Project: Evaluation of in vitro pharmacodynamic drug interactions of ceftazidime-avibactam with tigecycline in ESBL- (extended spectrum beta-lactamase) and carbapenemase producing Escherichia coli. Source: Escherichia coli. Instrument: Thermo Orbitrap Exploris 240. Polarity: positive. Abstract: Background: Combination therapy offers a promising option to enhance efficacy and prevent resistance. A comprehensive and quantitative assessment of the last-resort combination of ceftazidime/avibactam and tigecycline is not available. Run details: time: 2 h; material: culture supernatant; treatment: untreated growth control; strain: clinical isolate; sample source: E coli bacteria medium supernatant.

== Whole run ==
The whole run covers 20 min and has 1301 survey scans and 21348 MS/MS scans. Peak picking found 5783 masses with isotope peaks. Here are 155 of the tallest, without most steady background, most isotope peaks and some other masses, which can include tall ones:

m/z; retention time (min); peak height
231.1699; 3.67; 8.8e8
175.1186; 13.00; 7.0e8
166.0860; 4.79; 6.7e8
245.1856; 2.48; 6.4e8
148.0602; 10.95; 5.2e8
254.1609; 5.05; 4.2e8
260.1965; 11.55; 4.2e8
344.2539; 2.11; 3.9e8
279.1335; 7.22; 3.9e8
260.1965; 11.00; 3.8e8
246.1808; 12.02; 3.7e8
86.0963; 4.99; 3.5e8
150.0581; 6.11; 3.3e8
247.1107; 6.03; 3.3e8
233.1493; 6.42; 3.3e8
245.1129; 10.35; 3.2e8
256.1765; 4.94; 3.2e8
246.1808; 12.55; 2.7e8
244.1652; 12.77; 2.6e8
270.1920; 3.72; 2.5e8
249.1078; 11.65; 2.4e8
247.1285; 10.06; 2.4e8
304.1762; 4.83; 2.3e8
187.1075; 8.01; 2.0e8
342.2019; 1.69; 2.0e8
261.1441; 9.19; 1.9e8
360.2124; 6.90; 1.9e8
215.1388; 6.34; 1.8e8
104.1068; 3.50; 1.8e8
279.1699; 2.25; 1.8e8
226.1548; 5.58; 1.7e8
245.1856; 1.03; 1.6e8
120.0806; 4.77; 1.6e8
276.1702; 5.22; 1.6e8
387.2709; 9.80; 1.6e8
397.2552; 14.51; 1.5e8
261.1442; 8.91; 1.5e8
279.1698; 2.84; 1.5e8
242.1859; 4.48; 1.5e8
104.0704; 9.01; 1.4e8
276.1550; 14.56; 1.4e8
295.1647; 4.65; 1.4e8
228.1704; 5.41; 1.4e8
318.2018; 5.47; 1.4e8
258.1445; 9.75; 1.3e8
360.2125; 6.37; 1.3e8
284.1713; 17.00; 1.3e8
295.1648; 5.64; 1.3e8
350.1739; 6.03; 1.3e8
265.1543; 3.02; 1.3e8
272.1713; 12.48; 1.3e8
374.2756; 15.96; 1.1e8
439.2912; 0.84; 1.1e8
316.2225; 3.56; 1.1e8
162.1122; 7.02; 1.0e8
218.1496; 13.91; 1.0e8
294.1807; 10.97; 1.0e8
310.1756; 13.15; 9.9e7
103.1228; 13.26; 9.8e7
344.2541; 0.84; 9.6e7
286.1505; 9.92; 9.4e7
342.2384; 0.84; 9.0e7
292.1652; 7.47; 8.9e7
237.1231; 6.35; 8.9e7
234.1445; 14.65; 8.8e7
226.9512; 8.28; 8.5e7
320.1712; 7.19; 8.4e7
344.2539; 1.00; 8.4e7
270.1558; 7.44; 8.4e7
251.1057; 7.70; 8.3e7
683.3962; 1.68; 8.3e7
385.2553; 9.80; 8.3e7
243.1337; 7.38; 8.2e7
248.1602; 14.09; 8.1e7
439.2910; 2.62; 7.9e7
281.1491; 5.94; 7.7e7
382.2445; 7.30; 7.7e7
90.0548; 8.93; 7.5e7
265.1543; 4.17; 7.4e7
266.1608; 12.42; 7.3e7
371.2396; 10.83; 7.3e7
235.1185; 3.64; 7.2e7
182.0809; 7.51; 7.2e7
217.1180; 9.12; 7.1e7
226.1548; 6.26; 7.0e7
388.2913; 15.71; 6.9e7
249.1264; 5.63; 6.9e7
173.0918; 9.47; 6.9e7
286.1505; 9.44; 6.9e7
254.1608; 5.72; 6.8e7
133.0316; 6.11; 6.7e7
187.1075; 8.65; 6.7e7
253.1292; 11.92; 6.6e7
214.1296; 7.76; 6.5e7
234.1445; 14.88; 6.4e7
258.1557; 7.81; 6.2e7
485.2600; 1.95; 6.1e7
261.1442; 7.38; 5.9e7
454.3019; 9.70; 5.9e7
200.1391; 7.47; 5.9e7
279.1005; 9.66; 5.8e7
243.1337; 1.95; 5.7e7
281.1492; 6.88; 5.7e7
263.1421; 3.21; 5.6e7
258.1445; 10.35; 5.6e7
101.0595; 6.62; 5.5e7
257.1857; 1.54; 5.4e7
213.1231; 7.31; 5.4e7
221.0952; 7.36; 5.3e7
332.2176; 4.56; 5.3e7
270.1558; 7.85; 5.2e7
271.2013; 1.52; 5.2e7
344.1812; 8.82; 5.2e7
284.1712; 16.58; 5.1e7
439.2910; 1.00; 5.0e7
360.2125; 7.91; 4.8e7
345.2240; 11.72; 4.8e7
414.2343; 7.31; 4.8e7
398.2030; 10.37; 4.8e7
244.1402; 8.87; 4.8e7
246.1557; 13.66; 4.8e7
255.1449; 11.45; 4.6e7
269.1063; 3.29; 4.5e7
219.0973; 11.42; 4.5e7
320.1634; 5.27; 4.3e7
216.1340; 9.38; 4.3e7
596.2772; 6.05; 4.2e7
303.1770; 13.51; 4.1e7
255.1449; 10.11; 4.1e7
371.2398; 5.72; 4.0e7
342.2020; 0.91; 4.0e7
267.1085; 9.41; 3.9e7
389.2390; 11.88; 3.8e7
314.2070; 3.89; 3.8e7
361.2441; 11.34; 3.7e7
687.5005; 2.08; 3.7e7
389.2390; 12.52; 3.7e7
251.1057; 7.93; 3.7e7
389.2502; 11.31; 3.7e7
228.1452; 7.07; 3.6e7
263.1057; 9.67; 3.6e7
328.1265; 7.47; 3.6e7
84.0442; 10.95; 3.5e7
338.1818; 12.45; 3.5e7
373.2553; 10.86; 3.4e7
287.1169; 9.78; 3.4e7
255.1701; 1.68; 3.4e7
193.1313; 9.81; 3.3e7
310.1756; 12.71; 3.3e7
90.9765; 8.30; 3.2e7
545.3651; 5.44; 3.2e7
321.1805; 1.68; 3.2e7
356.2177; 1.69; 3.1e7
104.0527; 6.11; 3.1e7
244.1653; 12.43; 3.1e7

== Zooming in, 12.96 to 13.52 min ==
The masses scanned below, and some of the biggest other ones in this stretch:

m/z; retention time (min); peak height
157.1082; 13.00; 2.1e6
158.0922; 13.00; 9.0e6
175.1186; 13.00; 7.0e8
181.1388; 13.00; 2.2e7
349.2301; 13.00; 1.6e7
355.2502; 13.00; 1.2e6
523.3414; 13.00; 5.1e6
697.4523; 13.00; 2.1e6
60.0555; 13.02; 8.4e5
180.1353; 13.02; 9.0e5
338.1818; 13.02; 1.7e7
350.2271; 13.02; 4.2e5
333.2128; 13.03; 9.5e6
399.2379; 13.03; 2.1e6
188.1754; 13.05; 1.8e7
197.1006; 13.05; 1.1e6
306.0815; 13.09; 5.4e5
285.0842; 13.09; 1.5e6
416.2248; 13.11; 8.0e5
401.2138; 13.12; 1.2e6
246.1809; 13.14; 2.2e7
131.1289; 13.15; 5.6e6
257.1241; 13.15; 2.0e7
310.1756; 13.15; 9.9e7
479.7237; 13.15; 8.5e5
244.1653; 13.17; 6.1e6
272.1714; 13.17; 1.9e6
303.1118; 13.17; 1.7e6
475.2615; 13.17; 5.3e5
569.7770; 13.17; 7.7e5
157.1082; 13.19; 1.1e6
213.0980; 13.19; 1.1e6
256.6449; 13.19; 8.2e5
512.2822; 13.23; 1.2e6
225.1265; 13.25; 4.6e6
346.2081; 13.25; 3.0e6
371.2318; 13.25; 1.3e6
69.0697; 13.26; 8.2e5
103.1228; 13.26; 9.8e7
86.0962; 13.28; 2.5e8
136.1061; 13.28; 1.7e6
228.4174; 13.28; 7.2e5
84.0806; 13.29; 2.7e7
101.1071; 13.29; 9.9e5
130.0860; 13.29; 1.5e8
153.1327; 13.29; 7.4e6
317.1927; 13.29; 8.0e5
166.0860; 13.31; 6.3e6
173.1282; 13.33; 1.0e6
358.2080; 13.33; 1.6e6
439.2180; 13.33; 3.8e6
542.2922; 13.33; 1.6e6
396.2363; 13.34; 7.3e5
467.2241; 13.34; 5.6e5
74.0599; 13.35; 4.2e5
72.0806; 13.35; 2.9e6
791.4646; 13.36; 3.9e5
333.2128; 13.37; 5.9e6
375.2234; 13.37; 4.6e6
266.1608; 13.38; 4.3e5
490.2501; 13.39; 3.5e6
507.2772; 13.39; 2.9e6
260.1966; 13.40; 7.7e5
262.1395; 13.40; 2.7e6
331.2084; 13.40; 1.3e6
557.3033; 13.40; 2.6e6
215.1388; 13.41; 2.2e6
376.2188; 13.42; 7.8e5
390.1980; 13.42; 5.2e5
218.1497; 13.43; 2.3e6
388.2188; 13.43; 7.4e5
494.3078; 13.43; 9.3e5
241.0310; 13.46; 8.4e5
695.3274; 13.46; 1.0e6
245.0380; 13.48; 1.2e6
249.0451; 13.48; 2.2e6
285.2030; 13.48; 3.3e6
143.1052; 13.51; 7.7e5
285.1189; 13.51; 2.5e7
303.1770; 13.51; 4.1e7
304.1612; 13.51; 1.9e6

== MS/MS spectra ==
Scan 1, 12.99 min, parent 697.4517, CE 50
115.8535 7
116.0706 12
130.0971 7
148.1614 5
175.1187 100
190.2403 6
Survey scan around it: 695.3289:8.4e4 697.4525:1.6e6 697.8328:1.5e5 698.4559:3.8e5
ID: By mass alone: 130.0971 C5H12N3O+, 116.0706 C5H10NO2+.

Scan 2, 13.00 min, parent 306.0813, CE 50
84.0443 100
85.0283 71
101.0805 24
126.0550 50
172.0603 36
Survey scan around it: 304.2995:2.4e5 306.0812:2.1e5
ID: Ion formula probably C11H16NO9+. (p = 0.57).
Peaks:
m/z 84.0443 C4H6NO+
m/z 85.0283 C4H5O2+
m/z 126.0550 C6H8NO2+
m/z 172.0603 C7H10NO4+

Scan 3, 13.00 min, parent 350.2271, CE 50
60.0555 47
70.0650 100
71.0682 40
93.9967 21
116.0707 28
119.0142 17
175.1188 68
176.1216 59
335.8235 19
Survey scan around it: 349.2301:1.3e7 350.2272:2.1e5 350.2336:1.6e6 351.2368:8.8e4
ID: By mass alone: 116.0707 C5H10NO2+, 70.0650 C4H8N+. Possible markers: 70.0650 (proline immonium). The spectrum may be mixed.

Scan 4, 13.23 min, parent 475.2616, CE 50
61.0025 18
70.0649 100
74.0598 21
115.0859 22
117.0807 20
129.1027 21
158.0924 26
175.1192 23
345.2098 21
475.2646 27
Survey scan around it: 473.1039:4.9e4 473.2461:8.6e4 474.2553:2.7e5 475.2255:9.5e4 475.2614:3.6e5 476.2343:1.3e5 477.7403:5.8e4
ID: By mass alone: 158.0924 C6H12N3O2+, 74.0598 C3H8NO+, 70.0649 C4H8N+. Possible markers: 70.0649 (proline immonium).

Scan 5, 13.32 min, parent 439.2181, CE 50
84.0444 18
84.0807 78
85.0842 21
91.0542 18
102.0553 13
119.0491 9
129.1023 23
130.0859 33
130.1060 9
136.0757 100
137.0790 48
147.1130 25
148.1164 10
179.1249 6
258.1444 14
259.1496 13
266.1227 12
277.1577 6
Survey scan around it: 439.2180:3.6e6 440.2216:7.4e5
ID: Ion C20H31N4O7+, likely [M+H]+ of C20H30N4O7; structure open. (p = 0.99).
Peaks:
m/z 84.0444 C4H6NO+
m/z 84.0807 C5H10N+
m/z 91.0542 C7H7+
m/z 102.0553 C4H8NO2+
m/z 119.0491 C8H7O+
m/z 129.1023 C6H13N2O+
m/z 130.0859 C6H12NO2+
m/z 136.0757 C8H10NO+
m/z 147.1130 C6H15N2O2+
m/z 258.1444 C11H20N3O4+
m/z 266.1227 C10H20NO7+

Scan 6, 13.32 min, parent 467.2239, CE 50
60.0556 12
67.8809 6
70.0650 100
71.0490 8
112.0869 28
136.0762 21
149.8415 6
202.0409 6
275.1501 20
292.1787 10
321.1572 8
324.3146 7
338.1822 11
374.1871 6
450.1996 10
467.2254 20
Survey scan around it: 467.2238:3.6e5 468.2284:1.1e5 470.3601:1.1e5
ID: [M+H]+ of C20H30N6O7; a weak lead is Arg-Tyr-Glu, NC(N)=NCCCC(N)C(=O)NC(Cc1ccc(O)cc1)C(=O)NC(CCC(=O)O)C(=O)O or something close to it. (p = 0.52).
Peaks:
m/z 70.0650 C4H8N+
m/z 71.0490 C4H7O+
m/z 112.0869 C5H10N3+
m/z 136.0762 C8H10NO+
m/z 275.1501 C14H19N4O2+
m/z 338.1822 C15H24N5O4+
m/z 467.2254 C20H31N6O7+ (precursor)
Possible structures for C20H30N6O7 [M+H]+ (probability):
Arg-Tyr-Glu, NC(N)=NCCCC(N)C(=O)NC(Cc1ccc(O)cc1)C(=O)NC(CCC(=O)O)C(=O)O: 30%
none of these: 70%

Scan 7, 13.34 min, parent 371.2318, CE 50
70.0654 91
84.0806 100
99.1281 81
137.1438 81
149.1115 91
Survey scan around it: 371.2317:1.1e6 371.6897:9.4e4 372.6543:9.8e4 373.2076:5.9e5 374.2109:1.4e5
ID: Ion formula probably C22H31N2O3+. A better scan would help confirm this. Much of the strong signal is not assigned to this ion.

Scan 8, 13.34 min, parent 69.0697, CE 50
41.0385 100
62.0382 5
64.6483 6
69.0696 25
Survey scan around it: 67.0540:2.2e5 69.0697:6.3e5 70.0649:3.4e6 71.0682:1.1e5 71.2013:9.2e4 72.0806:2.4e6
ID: Ion formula probably C5H9+. Possibly formed in the source. (p = 0.77).
Peaks:
m/z 41.0385 C3H5+
m/z 69.0696 C5H9+ (precursor)

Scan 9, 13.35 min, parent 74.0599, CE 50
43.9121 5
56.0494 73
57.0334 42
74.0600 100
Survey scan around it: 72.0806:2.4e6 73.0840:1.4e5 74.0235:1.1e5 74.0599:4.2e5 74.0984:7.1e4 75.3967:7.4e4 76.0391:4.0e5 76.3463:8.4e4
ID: Ion C3H8NO+, likely [M+H]+ of C3H7NO; structure open. (p = 0.72).
Peaks:
m/z 56.0494 C3H6N+
m/z 57.0334 C3H5O+
m/z 74.0600 C3H8NO+ (precursor)
Possible structures for C3H7NO [M+H]+ (probability):
2-aminoprop-2-en-1-ol, C=C(N)CO: 28%
Propanamide, CCC(N)=O: 14%
Aminoacetone, CC(=O)CN: 11%
N-Methylacetamide, CNC(C)=O: 10%
1-(methylideneamino)ethanol, C=NC(C)O: 4%
none of these: 33%

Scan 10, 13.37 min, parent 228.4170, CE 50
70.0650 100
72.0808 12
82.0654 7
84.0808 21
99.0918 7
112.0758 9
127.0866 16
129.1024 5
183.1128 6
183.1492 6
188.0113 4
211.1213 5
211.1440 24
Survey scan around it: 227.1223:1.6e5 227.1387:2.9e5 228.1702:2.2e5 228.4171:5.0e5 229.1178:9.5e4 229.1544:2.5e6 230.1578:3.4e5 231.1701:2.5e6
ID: Unknown.

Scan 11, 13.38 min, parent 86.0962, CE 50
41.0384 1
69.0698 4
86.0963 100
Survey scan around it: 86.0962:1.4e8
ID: Composition C5H12N+; not identified further. Possibly formed in the source. (p = 1.00).
Peaks:
m/z 41.0384 C3H5+
m/z 69.0698 C5H9+
m/z 86.0963 C5H12N+ (precursor)

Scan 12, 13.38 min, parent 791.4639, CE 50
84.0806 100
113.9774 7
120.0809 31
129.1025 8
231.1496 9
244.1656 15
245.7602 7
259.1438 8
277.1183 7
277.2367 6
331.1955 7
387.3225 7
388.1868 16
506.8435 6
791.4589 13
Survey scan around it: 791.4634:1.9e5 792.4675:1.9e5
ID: By mass alone: 129.1025 C6H13N2O+, 120.0809 C8H10N+, 84.0806 C5H10N+. Possible markers: 120.0809 (phenylalanine immonium), 84.0806 (lysine or pipecolate immonium).

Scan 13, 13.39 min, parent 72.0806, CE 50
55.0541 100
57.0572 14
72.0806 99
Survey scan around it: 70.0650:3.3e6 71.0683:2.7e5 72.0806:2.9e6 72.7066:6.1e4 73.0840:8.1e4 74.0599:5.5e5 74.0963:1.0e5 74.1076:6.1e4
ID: Composition C4H10N+; not identified further. Possibly formed in the source. (p = 1.00).
Peaks:
m/z 55.0541 C4H7+
m/z 72.0806 C4H10N+ (precursor)

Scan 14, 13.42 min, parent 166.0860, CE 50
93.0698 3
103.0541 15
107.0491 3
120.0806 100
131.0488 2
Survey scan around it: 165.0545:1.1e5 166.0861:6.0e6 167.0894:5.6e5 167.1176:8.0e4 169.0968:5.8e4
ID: [M+H]+, C9H11NO2, NC(Cc1ccccc1)C(=O)O, Phenylalanine [level 2].
Peaks:
m/z 93.0698 C7H9+
m/z 103.0541 C8H7+
m/z 107.0491 C7H7O+
m/z 120.0806 C8H10N+
m/z 131.0488 C9H7O+

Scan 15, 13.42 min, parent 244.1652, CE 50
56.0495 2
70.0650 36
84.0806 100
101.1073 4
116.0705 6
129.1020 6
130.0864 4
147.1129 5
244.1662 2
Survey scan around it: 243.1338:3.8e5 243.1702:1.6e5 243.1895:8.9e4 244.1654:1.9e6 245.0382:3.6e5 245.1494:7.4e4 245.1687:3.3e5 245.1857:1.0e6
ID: Composition C11H22N3O3+; not identified further. (p = 1.00). Likely class: Carboxylic acids and derivatives.
Peaks:
m/z 70.0650 C4H8N+
m/z 84.0806 C5H10N+
m/z 101.1073 C5H13N2+
m/z 116.0705 C5H10NO2+
m/z 129.1020 C6H13N2O+
m/z 147.1129 C6H15N2O2+
m/z 244.1662 C11H22N3O3+ (precursor)

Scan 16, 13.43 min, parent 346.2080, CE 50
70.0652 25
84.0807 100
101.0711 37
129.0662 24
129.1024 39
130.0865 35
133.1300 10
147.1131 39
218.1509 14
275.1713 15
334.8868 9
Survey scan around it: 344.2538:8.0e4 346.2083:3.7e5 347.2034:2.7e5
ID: Ion C14H28N5O5+, likely [M+H]+ of C14H27N5O5; structure open. (p = 0.99). Likely class: Polypeptides.
Peaks:
m/z 70.0652 C4H8N+
m/z 84.0807 C5H10N+
m/z 101.0711 C4H9N2O+
m/z 129.0662 C5H9N2O2+
m/z 129.1024 C6H13N2O+
m/z 130.0865 C6H12NO2+
m/z 147.1131 C6H15N2O2+
m/z 275.1713 C11H23N4O4+
Possible structures for C14H27N5O5 [M+H]+ (probability):
CC(N)C(=O)NCC(=O)NC(C)C(=O)NC(CCCCN)C(=O)O (in silico): 18%
none of these: 82%

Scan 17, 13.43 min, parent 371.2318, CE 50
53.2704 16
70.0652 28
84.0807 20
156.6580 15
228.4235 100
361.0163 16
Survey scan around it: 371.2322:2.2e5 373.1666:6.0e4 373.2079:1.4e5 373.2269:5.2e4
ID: Ion formula probably C22H31N2O3+. A better scan would help confirm this. Much of the strong signal is not assigned to this ion.

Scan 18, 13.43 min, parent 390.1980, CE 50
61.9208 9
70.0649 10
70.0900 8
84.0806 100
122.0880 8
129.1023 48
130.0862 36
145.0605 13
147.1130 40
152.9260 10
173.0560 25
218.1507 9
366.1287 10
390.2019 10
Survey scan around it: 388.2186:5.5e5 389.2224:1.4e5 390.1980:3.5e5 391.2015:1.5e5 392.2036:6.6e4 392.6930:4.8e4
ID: By mass alone: 147.1130 C6H15N2O2+, 145.0605 C5H9N2O3+, 130.0862 C6H12NO2+, 129.1023 C6H13N2O+, 84.0806 C5H10N+, 70.0649 C4H8N+. Possible markers: 84.0806 (lysine or pipecolate immonium).

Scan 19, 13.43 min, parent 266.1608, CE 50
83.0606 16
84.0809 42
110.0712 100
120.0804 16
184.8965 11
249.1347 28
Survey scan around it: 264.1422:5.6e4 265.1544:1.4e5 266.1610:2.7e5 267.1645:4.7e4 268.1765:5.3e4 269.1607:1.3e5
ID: Composition C12H20N5O2+; not identified further. (p = 0.95).
Peaks:
m/z 83.0606 C4H7N2+
m/z 84.0809 C5H10N+
m/z 110.0712 C5H8N3+
m/z 120.0804 C8H10N+
m/z 249.1347 C12H17N4O2+

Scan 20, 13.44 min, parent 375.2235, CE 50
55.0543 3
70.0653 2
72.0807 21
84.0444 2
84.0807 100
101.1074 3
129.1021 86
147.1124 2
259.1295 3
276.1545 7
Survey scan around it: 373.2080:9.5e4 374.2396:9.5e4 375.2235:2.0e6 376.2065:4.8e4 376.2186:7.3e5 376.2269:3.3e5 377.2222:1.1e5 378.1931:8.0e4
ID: Ion C16H31N4O6+, likely [M+H]+ of C16H30N4O6; structure open. (p = 0.98).
Peaks:
m/z 72.0807 C4H10N+
m/z 84.0807 C5H10N+
m/z 129.1021 C6H13N2O+
m/z 276.1545 C11H22N3O5+
Possible structures for C16H30N4O6 [M+H]+ (probability):
Lys-Glu-Val, CC(C)C(NC(=O)C(CCC(=O)O)NC(=O)C(N)CCCCN)C(=O)O: 49%
Glu-Lys-Val, CC(C)C(NC(=O)C(CCCCN)NC(=O)C(N)CCC(=O)O)C(=O)O: 4%
none of these: 47%

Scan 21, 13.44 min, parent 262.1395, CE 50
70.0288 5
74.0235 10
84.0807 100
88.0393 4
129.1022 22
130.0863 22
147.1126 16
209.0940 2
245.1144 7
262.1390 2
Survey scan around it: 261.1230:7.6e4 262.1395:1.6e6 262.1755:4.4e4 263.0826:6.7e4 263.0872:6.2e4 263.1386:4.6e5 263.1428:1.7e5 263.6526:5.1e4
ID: Ion C10H20N3O5+, likely [M+H]+ of C10H19N3O5; structure open. (p = 1.00). Likely class: Carboxylic acids and derivatives.
Peaks:
m/z 70.0288 C3H4NO+
m/z 74.0235 C2H4NO2+
m/z 84.0807 C5H10N+
m/z 129.1022 C6H13N2O+
m/z 130.0863 C6H12NO2+
m/z 147.1126 C6H15N2O2+
m/z 262.1390 C10H20N3O5+ (precursor)
Possible structures for C10H19N3O5 [M+H]+ (probability):
Aspartylysine, NCCCCC(NC(=O)CC(N)C(=O)O)C(=O)O: 48%
Alpha-Aspartyl-lysine, NCCCCC(NC(=O)C(N)CC(=O)O)C(=O)O: 3%
none of these: 49%

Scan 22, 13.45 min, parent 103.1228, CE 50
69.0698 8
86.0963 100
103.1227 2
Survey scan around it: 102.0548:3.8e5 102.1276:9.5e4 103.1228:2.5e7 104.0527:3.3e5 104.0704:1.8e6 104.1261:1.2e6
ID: Best structure, with high confidence: Cadaverine, NCCCCCN (C5H14N2, [M+H]+). (p = 0.91). Likely class: Organonitrogen compounds.
Peaks:
m/z 86.0963 C5H12N+
m/z 103.1227 C5H15N2+ (precursor)
Possible structures for C5H14N2 [M+H]+ (probability):
Cadaverine, NCCCCCN: 91%
none of these: 9%

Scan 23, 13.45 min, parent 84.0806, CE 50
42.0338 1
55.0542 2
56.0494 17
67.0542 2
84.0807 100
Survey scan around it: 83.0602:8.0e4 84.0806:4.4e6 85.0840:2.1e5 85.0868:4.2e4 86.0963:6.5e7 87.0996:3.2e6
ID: Composition C5H10N+; not identified further. Possibly formed in the source. (p = 1.00).
Peaks:
m/z 42.0338 C2H4N+
m/z 55.0542 C4H7+
m/z 56.0494 C3H6N+
m/z 67.0542 C5H7+
m/z 84.0807 C5H10N+ (precursor)

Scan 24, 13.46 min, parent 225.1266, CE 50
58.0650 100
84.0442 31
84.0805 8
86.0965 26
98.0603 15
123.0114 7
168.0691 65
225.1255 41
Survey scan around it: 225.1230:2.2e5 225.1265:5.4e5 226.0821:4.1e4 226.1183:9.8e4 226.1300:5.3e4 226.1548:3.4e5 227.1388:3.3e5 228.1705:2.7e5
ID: Composition C8H21N2O3S+; not identified further. (p = 1.00). Likely class: Organic sulfonic acids and derivatives.
Peaks:
m/z 58.0650 C3H8N+
m/z 84.0442 C4H6NO+
m/z 84.0805 C5H10N+
m/z 86.0965 C5H12N+
m/z 98.0603 C5H8NO+
m/z 123.0114 C3H7O3S+
m/z 168.0691 C5H14NO3S+
m/z 225.1255 C8H21N2O3S+ (precursor)

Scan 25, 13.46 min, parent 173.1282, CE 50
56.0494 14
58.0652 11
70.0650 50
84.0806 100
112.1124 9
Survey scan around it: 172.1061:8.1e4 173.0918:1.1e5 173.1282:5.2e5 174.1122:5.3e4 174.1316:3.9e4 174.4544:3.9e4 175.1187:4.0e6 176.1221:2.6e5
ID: Composition C8H17N2O2+; not identified further. Possibly formed in the source. (p = 1.00).
Peaks:
m/z 56.0494 C3H6N+
m/z 58.0652 C3H8N+
m/z 70.0650 C4H8N+
m/z 84.0806 C5H10N+
m/z 112.1124 C7H14N+

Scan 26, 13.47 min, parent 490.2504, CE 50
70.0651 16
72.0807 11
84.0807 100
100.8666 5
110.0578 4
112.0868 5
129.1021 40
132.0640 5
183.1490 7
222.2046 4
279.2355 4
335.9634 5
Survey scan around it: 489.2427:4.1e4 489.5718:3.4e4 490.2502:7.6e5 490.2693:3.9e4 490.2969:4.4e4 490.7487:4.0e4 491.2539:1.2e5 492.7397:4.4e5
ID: Ion C20H36N5O9+, likely [M+H]+ of C20H35N5O9; structure open. (p = 0.98).
Peaks:
m/z 70.0651 C4H8N+
m/z 72.0807 C4H10N+
m/z 84.0807 C5H10N+
m/z 112.0868 C5H10N3+
m/z 129.1021 C6H13N2O+
m/z 183.1490 C10H19N2O+

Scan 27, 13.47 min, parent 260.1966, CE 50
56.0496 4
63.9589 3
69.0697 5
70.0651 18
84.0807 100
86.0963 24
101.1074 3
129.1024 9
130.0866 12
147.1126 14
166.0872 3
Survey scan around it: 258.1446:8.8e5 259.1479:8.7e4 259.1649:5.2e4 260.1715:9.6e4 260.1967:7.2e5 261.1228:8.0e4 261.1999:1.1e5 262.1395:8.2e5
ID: Ion C12H26N3O3+, likely [M+H]+ of C12H25N3O3; structure open. (p = 0.98). Likely class: Carboxylic acids and derivatives.
Peaks:
m/z 69.0697 C5H9+
m/z 70.0651 C4H8N+
m/z 84.0807 C5H10N+
m/z 86.0963 C5H12N+
m/z 129.1024 C6H13N2O+
m/z 130.0866 C6H12NO2+
m/z 147.1126 C6H15N2O2+

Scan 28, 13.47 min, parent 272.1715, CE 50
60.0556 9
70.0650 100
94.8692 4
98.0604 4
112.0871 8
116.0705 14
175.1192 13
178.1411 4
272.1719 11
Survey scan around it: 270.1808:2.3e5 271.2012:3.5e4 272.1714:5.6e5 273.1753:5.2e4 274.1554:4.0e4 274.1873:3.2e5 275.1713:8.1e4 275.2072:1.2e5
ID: Ion C11H22N5O3+, likely [M+H]+ of C11H21N5O3; structure open. (p = 0.99). Likely class: Carboxylic acids and derivatives.
Peaks:
m/z 70.0650 C4H8N+
m/z 98.0604 C5H8NO+
m/z 112.0871 C5H10N3+
m/z 116.0705 C5H10NO2+
m/z 175.1192 C6H15N4O2+
m/z 272.1719 C11H22N5O3+ (precursor)
Possible structures for C11H21N5O3 [M+H]+ (probability):
NC(N)=NCCCC(N)C(=O)N1CCCC1C(=O)O: 40%
Prolylarginine, N=C(N)NCCCC(NC(=O)C1CCCN1)C(=O)O: 7%
none of these: 53%

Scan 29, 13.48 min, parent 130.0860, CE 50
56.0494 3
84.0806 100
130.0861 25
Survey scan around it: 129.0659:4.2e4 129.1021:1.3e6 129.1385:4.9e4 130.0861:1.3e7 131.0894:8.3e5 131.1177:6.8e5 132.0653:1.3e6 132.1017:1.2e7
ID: Ion C6H12NO2+, likely [M+H]+ of C6H11NO2; structure open. (p = 0.96). Likely class: Carboxylic acids and derivatives.
Peaks:
m/z 84.0806 C5H10N+
m/z 130.0861 C6H12NO2+ (precursor)
Possible structures for C6H11NO2 [M+H]+ (probability):
Pipecolic acid, O=C(O)C1CCCCN1: 34%
none of these: 66%

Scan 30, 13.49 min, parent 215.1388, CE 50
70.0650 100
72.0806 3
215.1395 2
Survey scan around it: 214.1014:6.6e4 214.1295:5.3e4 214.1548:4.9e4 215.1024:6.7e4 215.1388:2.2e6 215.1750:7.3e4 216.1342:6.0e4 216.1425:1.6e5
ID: H-Pro-Val-OH, C10H18N2O3, [M+H]+, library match (level 2). SMILES C(C)(C)C(NC(=O)C1CCCN1)C(=O)O. Compound class: Organic acids and derivatives / Carboxylic acids and derivatives.
Peaks:
m/z 70.0650 C4H8N+ pyrrolinium (proline/pyrrolidine immonium)
m/z 72.0806 C4H10N+ valine immonium
m/z 215.1395 C10H19N2O3+ (precursor)

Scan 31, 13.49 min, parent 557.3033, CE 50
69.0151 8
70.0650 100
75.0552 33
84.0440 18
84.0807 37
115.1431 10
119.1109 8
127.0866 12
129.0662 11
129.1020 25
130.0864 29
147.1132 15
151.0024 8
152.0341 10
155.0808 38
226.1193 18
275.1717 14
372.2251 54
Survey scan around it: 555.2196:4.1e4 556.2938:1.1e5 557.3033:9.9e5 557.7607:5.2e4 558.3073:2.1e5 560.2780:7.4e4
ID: Ion C23H41N8O8+, likely [M+H]+ of C23H40N8O8; structure open. (p = 0.98). Likely class: Carboxylic acids and derivatives.
Peaks:
m/z 70.0650 C4H8N+
m/z 75.0552 C2H7N2O+
m/z 84.0440 C4H6NO+
m/z 84.0807 C5H10N+
m/z 127.0866 C6H11N2O+
m/z 129.0662 C5H9N2O2+
m/z 129.1020 C6H13N2O+
m/z 130.0864 C6H12NO2+
m/z 147.1132 C6H15N2O2+
m/z 152.0341 C7H6NO3+
m/z 155.0808 C7H11N2O2+
m/z 372.2251 C18H32N2O6+•
Possible structures for C23H40N8O8 [M+H]+ (probability):
CC(NC(=O)CNC(=O)C1CCCN1C(=O)C(CCC(N)=O)NC(=O)CN)C(=O)NC(CCCCN)C(=O)O (in silico): 16%
none of these: 84%

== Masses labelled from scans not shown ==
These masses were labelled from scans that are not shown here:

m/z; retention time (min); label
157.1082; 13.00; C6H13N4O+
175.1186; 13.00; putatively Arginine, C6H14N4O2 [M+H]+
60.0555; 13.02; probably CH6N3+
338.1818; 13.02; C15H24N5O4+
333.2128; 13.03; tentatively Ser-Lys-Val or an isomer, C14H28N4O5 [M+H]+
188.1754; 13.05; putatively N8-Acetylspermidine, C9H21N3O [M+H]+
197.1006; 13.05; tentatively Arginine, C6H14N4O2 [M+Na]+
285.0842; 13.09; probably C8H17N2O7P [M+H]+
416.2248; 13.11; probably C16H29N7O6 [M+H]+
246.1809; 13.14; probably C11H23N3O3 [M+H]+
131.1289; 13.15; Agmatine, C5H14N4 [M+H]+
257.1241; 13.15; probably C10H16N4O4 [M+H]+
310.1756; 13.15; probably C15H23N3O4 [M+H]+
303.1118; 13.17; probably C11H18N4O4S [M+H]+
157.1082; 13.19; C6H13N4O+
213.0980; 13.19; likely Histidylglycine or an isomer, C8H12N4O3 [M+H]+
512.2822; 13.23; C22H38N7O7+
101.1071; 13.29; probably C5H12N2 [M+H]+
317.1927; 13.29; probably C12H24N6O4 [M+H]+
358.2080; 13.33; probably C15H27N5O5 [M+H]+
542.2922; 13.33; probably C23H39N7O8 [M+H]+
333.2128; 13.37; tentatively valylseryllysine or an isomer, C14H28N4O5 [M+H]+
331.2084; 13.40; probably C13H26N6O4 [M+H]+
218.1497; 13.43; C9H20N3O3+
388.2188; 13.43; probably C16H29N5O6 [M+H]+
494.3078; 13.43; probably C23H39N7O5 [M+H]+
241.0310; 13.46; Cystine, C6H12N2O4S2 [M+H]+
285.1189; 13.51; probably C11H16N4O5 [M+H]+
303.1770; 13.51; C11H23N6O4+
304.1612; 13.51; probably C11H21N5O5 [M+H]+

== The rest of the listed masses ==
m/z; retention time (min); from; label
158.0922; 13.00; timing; probably [M+H-NH3]+ of the molecule that gives 175.1186 (putatively Arginine)
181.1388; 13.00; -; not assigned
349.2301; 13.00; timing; probably [2M+H]+ of the molecule that gives 175.1186 (putatively Arginine)
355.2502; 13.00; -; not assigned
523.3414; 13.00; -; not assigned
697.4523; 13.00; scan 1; not assigned
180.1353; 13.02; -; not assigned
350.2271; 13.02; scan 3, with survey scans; probably an isotope peak of 349.2301
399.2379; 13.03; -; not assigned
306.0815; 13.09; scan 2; tentatively C11H16NO9+
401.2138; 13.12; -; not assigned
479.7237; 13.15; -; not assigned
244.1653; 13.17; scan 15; C11H22N3O3+
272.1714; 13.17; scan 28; probably C11H21N5O3 [M+H]+
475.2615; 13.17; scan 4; not assigned
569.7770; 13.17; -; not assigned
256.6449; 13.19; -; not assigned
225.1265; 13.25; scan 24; C8H21N2O3S+
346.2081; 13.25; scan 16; probably C14H27N5O5 [M+H]+
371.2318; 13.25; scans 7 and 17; tentatively C22H31N2O3+ (the spectrum may be mixed)
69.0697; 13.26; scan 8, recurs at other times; tentatively C5H9+ (perhaps background, or a peak's tail)
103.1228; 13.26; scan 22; Cadaverine, C5H14N2 [M+H]+
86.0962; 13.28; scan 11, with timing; probably [M+H-NH3]+ of the molecule that gives 103.1228 (Cadaverine)
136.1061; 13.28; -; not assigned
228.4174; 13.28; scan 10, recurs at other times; not assigned (perhaps background, or a peak's tail)
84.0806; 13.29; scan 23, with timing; C5H10N+, probably an in-source fragment of the molecule that gives 130.0860 (C6H11NO2)
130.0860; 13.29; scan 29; probably C6H11NO2 [M+H]+
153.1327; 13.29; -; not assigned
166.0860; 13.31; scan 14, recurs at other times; putatively Phenylalanine, C9H11NO2 [M+H]+ (perhaps background, or a peak's tail)
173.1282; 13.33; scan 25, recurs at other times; C8H17N2O2+ (perhaps background, or a peak's tail)
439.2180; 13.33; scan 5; probably C20H30N4O7 [M+H]+
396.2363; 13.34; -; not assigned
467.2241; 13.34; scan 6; tentatively Arg-Tyr-Glu or an isomer, C20H30N6O7 [M+H]+
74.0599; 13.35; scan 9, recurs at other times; probably C3H7NO [M+H]+ (perhaps background, or a peak's tail)
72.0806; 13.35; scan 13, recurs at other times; C4H10N+ (perhaps background, or a peak's tail)
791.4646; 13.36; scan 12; not assigned
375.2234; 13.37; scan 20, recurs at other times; probably C16H30N4O6 [M+H]+ (perhaps background, or a peak's tail)
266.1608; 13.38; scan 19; C12H20N5O2+
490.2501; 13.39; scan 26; probably C20H35N5O9 [M+H]+
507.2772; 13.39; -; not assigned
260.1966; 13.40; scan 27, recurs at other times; probably C12H25N3O3 [M+H]+ (perhaps background, or a peak's tail)
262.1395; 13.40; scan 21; probably C10H19N3O5 [M+H]+
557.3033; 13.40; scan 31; probably C23H40N8O8 [M+H]+
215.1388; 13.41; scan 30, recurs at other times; putatively H-Pro-Val-OH, C10H18N2O3 [M+H]+ (perhaps background, or a peak's tail)
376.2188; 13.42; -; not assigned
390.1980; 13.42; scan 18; not assigned
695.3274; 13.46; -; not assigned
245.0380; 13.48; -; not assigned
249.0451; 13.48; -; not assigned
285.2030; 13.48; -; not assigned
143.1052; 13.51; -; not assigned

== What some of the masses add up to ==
- At 13.00 min, 3 masses probably come from one molecule, putatively Arginine (C6H14N4O2): 175.1186 [M+H]+, 349.2301 [2M+H]+ and 158.0922 [M+H-NH3]+.
- At 13.26 min, 2 masses probably come from one molecule, Cadaverine (C5H14N2): 103.1228 [M+H]+ and 86.0962 [M+H-NH3]+.
- At 13.29 min, 2 masses probably come from one molecule, C6H11NO2: 130.0860 [M+H]+ and 84.0806 fragment.